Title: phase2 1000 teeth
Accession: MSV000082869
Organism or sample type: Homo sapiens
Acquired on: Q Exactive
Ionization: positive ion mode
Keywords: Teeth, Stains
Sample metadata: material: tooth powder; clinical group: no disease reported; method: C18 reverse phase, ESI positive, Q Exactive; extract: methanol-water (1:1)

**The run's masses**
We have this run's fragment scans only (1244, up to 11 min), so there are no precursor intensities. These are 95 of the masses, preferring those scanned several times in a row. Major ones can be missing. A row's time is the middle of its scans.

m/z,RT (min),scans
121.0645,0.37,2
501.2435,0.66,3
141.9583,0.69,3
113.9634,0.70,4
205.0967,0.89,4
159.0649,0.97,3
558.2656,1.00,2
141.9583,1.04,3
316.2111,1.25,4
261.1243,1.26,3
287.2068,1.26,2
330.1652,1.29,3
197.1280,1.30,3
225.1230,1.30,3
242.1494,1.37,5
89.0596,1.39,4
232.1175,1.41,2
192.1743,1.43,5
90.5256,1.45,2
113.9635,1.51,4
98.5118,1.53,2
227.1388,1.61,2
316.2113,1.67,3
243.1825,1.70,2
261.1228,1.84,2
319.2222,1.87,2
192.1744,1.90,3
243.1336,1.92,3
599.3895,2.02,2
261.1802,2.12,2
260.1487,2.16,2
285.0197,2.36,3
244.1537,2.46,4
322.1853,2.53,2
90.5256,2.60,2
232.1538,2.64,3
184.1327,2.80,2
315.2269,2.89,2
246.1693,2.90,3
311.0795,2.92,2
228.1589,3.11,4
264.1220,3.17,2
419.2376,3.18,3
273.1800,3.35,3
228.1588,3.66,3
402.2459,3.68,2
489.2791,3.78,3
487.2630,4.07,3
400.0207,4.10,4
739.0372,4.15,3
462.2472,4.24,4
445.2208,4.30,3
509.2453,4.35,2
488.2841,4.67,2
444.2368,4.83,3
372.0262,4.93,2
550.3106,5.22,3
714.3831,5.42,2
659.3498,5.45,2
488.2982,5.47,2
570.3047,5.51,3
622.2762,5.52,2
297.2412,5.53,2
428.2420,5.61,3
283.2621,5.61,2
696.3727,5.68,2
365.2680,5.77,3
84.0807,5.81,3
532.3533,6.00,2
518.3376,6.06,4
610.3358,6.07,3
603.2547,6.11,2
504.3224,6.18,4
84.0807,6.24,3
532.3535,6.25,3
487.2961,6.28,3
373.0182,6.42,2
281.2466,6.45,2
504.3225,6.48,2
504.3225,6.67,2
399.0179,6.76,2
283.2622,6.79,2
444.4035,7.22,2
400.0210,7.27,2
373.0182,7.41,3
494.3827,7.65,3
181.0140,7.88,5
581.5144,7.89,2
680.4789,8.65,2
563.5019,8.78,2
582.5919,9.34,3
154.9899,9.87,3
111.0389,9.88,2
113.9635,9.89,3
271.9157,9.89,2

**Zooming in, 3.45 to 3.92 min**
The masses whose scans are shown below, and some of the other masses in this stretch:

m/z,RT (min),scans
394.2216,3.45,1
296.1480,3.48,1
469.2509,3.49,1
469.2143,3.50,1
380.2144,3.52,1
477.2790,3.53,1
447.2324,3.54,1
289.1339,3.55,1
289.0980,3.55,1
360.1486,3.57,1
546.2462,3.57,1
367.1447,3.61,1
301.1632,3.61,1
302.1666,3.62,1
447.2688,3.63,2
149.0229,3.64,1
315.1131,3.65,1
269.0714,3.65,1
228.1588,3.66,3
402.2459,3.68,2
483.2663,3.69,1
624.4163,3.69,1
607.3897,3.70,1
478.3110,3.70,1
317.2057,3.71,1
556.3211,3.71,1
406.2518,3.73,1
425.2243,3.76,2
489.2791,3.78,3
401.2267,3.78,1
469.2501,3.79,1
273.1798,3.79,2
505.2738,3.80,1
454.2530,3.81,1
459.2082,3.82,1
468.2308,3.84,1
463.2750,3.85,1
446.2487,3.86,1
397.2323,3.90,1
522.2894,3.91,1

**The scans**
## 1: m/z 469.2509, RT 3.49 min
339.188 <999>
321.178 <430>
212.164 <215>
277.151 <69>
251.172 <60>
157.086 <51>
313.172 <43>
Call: Ion formula probably C21H38N2NaO8+. (p = 0.51).
Peak formulas, by exact mass: 339.188: C15H28N2NaO5+; 321.178: C15H26N2NaO4+; 313.172: C13H26N2NaO5+; 277.151: C13H22N2NaO3+; 251.172: C12H24N2NaO2+; 212.164: C12H22NO2+; 157.086: C8H13O3+

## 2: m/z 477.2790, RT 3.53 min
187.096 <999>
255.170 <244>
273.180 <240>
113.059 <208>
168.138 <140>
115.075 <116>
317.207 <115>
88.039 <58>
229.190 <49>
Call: Ion formula probably C22H41N2O9+. (p = 0.51).
Peak formulas, by exact mass: 317.207: C15H29N2O5+; 273.180: C13H25N2O4+; 255.170: C13H23N2O3+; 229.190: C12H25N2O2+; 187.096: C9H15O4+; 168.138: C10H18NO+; 115.075: C6H11O2+; 113.059: C6H9O2+; 88.039: C3H6NO2+

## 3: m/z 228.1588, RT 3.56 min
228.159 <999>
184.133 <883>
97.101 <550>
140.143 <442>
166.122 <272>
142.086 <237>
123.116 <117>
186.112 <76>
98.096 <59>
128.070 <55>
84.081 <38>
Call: The ion is C12H22NO3+. (p = 0.99).
Peak formulas, by exact mass: 228.159: C12H22NO3+ precursor; 186.112: C9H16NO3+ (loss of C3H6); 184.133: C10H18NO2+ (loss of C2H4O); 166.122: C10H16NO+ (loss of C2H6O2); 142.086: C7H12NO2+ (loss of C5H10O); 140.143: C9H18N+ (loss of C3H4O3); 128.070: C6H10NO2+; 123.116: C9H15+; 98.096: C6H12N+; 97.101: C7H13+; 84.081: C5H10N+

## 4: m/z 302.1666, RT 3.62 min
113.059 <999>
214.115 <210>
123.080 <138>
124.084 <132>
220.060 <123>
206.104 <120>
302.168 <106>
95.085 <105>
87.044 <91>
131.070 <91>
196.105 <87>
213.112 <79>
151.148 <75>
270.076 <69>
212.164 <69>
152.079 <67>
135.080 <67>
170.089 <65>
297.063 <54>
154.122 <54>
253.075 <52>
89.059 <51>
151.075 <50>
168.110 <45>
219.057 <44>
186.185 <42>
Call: By mass alone: 131.070 C6H11O3+, 95.085 C7H11+, 89.059 C4H9O2+, 87.044 C4H7O2+.

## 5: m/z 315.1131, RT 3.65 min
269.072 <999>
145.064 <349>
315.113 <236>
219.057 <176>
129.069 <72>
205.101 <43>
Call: Precursor loses C2H6O to 269.072. Ranked ion formulas (unconfirmed): C19H20ClO2+, score 0.69. The first would be C19H19ClO2 as [M+H]+. Under C19H20ClO2+: assigned ions: 269.072 C17H14ClO+, 219.057 C13H12ClO+, 205.101 C16H13+, 145.064 C10H9O+, 129.069 C10H9+.

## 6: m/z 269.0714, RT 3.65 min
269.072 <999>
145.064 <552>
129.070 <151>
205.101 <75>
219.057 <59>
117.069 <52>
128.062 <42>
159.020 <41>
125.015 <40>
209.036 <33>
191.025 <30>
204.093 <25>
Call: Ion formula probably C17H14ClO+. (p = 0.61).
Chance of each structure for C17H13ClO [M+H]+: 2-[(4-chlorophenyl)methylidene]-3,4-dihydronaphthalen-1-one, O=C1C(=Cc2ccc(Cl)cc2)CCc2ccccc21, p=0.11; none of these, p=0.89
Peak formulas, by exact mass: 269.072: C17H14ClO+ precursor; 219.057: C13H12ClO+ (loss of C4H2); 205.101: C16H13+ (loss of CHClO); 191.025: C11H8ClO+ (loss of C6H6); 145.064: C10H9O+; 129.070: C10H9+; 125.015: C7H6Cl+; 117.069: C9H9+

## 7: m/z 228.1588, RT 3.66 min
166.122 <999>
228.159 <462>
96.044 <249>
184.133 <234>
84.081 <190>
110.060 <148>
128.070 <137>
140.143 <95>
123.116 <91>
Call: The ion is C12H22NO3+. (p = 0.99).
Peak formulas, by exact mass: 228.159: C12H22NO3+ precursor; 184.133: C10H18NO2+ (loss of C2H4O); 166.122: C10H16NO+ (loss of C2H6O2); 140.143: C9H18N+ (loss of C3H4O3); 128.070: C6H10NO2+; 123.116: C9H15+; 110.060: C6H8NO+; 96.044: C5H6NO+; 84.081: C5H10N+

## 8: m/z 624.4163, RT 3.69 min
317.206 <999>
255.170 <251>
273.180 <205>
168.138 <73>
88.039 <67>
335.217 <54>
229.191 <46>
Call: By mass alone: 168.138 C10H18NO+, 88.039 C3H6NO2+.

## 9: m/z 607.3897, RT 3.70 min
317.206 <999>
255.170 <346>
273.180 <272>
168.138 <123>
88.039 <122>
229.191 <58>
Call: By mass alone: 168.138 C10H18NO+, 88.039 C3H6NO2+. Ranked ion formulas (unconfirmed): C28H55N4O10+, score 0.15.

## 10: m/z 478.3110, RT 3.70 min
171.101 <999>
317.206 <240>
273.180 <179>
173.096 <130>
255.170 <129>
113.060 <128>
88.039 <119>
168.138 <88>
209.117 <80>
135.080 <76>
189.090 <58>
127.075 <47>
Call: Ion formula probably C22H44N3O8+. This ion alone may not settle the call. (p = 0.78).
Peak formulas, by exact mass: 317.206: C15H29N2O5+; 273.180: C13H25N2O4+; 255.170: C13H23N2O3+; 209.117: C12H17O3+; 189.090: C12H13O2+; 173.096: C12H13O+; 171.101: C9H15O3+; 168.138: C10H18NO+; 135.080: C9H11O+; 127.075: C7H11O2+; 113.060: C6H9O2+; 88.039: C3H6NO2+

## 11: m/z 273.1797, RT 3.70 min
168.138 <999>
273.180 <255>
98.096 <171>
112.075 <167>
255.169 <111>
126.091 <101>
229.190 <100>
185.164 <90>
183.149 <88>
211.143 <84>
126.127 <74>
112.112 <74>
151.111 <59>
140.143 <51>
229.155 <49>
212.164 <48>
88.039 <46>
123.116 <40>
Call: The ion is C13H25N2O4+. (p = 1.00).
Peak formulas, by exact mass: 273.180: C13H25N2O4+ precursor; 255.169: C13H23N2O3+ (loss of H2O); 229.190: C12H25N2O2+ (loss of CO2); 229.155: C11H21N2O3+ (loss of C2H4O); 212.164: C12H22NO2+ (loss of CH3NO2); 211.143: C11H19N2O2+ (loss of C2H6O2); 185.164: C10H21N2O+ (loss of C3H4O3); 183.149: C10H19N2O+ (loss of C3H6O3); 168.138: C10H18NO+; 151.111: C10H15O+; 140.143: C9H18N+; 126.127: C8H16N+; 126.091: C7H12NO+; 123.116: C9H15+; 112.112: C7H14N+; 112.075: C6H10NO+; 98.096: C6H12N+; 88.039: C3H6NO2+

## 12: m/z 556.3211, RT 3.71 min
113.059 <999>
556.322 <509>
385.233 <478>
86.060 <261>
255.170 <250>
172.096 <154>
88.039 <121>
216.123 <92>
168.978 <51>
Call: By mass alone: 172.096 C8H14NO3+, 113.059 C6H9O2+, 88.039 C3H6NO2+, 86.060 C4H8NO+.

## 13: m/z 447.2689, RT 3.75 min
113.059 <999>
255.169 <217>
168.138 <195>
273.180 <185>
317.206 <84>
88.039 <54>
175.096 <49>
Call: Ion formula probably C21H39N2O8+. (p = 0.51).
Peak formulas, by exact mass: 317.206: C15H29N2O5+; 273.180: C13H25N2O4+; 255.169: C13H23N2O3+; 175.096: C8H15O4+; 168.138: C10H18NO+; 113.059: C6H9O2+; 88.039: C3H6NO2+

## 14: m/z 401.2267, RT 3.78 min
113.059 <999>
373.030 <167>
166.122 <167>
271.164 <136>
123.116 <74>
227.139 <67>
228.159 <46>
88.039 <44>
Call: By mass alone: 166.122 C10H16NO+, 123.116 C9H15+, 113.059 C6H9O2+. Ranked ion formulas (unconfirmed): C19H33N2O7+, score 0.37.

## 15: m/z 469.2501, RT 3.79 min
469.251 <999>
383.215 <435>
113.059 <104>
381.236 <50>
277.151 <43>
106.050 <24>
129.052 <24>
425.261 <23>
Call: C21H38N2NaO8+; most likely C21H38N2O8 as [M+Na]+. No structure assigned. (p = 0.92).
Peak formulas, by exact mass: 469.251: C21H38N2NaO8+ precursor; 425.261: C20H38N2NaO6+ (loss of CO2); 383.215: C17H32N2NaO6+ (loss of C4H6O2); 381.236: C18H34N2NaO5+ (loss of C3H4O3); 277.151: C13H22N2NaO3+; 129.052: C4H10NaO3+; 113.059: C6H9O2+; 106.050: C3H8NO3+

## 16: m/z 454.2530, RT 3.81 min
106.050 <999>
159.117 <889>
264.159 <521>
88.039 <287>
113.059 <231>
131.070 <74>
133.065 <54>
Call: Ranked ion formulas (unconfirmed): C22H36N3O7+, score 0.64. The first would be C22H35N3O7 as [M+H]+. Under C22H36N3O7+: fragments: 264.159 C15H22NO3+, 159.117 C12H15+, 133.065 C9H9O+, 131.070 C6H11O3+, 113.059 C6H9O2+, 106.050 C3H8NO3+, 88.039 C3H6NO2+.

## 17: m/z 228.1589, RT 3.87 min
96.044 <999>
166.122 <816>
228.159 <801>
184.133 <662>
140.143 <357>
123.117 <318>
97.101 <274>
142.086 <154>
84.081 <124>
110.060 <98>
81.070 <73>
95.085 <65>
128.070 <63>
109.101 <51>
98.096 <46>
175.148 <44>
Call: C12H22NO3+; most likely C12H21NO3 as [M+H]+. No structure assigned. (p = 0.81).
Peak formulas, by exact mass: 228.159: C12H22NO3+ precursor; 184.133: C10H18NO2+ (loss of C2H4O); 166.122: C10H16NO+ (loss of C2H6O2); 142.086: C7H12NO2+ (loss of C5H10O); 140.143: C9H18N+ (loss of C3H4O3); 128.070: C6H10NO2+; 123.117: C9H15+; 110.060: C6H8NO+; 109.101: C8H13+; 98.096: C6H12N+; 97.101: C7H13+; 96.044: C5H6NO+; 95.085: C7H11+; 84.081: C5H10N+; 81.070: C6H9+

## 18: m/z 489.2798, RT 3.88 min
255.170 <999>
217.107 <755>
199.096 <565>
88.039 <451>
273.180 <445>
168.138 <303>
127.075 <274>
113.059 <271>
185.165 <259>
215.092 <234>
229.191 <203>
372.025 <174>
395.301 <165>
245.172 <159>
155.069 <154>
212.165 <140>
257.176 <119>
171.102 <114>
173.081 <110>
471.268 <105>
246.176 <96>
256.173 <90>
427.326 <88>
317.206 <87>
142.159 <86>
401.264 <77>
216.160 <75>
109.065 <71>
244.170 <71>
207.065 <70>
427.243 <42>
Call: C23H41N2O9+; most likely C23H40N2O9 as [M+H]+. No structure assigned. (p = 0.92).
Peak formulas, by exact mass: 471.268: C23H39N2O8+ (loss of H2O); 427.243: C21H35N2O7+ (loss of C2H6O2); 401.264: C20H37N2O6+ (loss of C3H4O3); 317.206: C15H29N2O5+; 273.180: C13H25N2O4+; 255.170: C13H23N2O3+; 244.170: C16H22NO+; 229.191: C12H25N2O2+; 217.107: C10H17O5+; 215.092: C10H15O5+; 212.165: C12H22NO2+; 207.065: C11H11O4+; 199.096: C10H15O4+; 185.165: C10H21N2O+; 173.081: C8H13O4+; 171.102: C9H15O3+; 168.138: C10H18NO+; 155.069: C8H11O3+; 142.159: C9H20N+; 127.075: C7H11O2+; 113.059: C6H9O2+; 109.065: C7H9O+; 88.039: C3H6NO2+

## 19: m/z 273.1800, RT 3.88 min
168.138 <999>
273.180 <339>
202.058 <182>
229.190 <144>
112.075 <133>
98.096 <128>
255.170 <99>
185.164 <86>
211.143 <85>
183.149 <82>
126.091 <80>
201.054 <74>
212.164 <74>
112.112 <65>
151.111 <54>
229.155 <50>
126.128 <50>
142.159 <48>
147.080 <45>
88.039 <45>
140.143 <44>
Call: The ion is C13H25N2O4+. (p = 1.00).
Peak formulas, by exact mass: 273.180: C13H25N2O4+ precursor; 255.170: C13H23N2O3+ (loss of H2O); 229.190: C12H25N2O2+ (loss of CO2); 229.155: C11H21N2O3+ (loss of C2H4O); 212.164: C12H22NO2+ (loss of CH3NO2); 211.143: C11H19N2O2+ (loss of C2H6O2); 185.164: C10H21N2O+ (loss of C3H4O3); 183.149: C10H19N2O+ (loss of C3H6O3); 168.138: C10H18NO+; 151.111: C10H15O+; 147.080: C10H11O+; 142.159: C9H20N+; 140.143: C9H18N+; 126.128: C8H16N+; 126.091: C7H12NO+; 112.112: C7H14N+; 112.075: C6H10NO+; 98.096: C6H12N+; 88.039: C3H6NO2+

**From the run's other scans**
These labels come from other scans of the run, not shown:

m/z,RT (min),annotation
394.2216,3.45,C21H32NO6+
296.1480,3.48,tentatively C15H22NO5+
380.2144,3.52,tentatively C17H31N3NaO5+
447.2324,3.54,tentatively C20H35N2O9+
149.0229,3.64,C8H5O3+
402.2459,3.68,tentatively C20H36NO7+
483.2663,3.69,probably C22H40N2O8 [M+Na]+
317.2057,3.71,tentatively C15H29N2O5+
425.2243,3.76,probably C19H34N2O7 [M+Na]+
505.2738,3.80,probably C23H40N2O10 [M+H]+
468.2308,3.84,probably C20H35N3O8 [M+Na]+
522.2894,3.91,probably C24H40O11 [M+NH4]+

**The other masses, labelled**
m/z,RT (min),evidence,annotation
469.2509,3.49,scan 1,tentatively C21H38N2NaO8+
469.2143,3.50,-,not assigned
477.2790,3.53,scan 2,tentatively C22H41N2O9+
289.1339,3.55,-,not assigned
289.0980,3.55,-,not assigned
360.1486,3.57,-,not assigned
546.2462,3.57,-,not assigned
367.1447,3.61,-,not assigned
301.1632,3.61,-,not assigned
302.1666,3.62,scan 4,not assigned
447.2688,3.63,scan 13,tentatively C21H39N2O8+
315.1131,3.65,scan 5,not assigned
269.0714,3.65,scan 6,tentatively C17H14ClO+
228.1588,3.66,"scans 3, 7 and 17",probably C12H21NO3 [M+H]+
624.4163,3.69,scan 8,not assigned
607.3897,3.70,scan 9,not assigned
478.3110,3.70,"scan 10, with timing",probably [M+NH4]+ of the molecule that gives 483.2663 (C22H40N2O8)
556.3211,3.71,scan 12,not assigned
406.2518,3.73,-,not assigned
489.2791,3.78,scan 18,probably C23H40N2O9 [M+H]+
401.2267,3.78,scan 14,not assigned
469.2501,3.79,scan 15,probably C21H38N2O8 [M+Na]+
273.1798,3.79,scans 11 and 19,C13H25N2O4+
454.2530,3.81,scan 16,not assigned
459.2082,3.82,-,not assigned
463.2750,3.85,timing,probably [M+NH4]+ of the molecule that gives 468.2308 (C20H35N3O8)
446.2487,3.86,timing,probably [M+H]+ of the molecule that gives 468.2308 (C20H35N3O8)
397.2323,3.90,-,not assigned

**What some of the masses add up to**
- At 3.69 min, 2 masses probably come from one molecule, C22H40N2O8: 483.2663 [M+Na]+ and 478.3110 [M+NH4]+.
- At 3.84 min, 3 masses probably come from one molecule, C20H35N3O8: 468.2308 [M+Na]+, 446.2487 [M+H]+ and 463.2750 [M+NH4]+.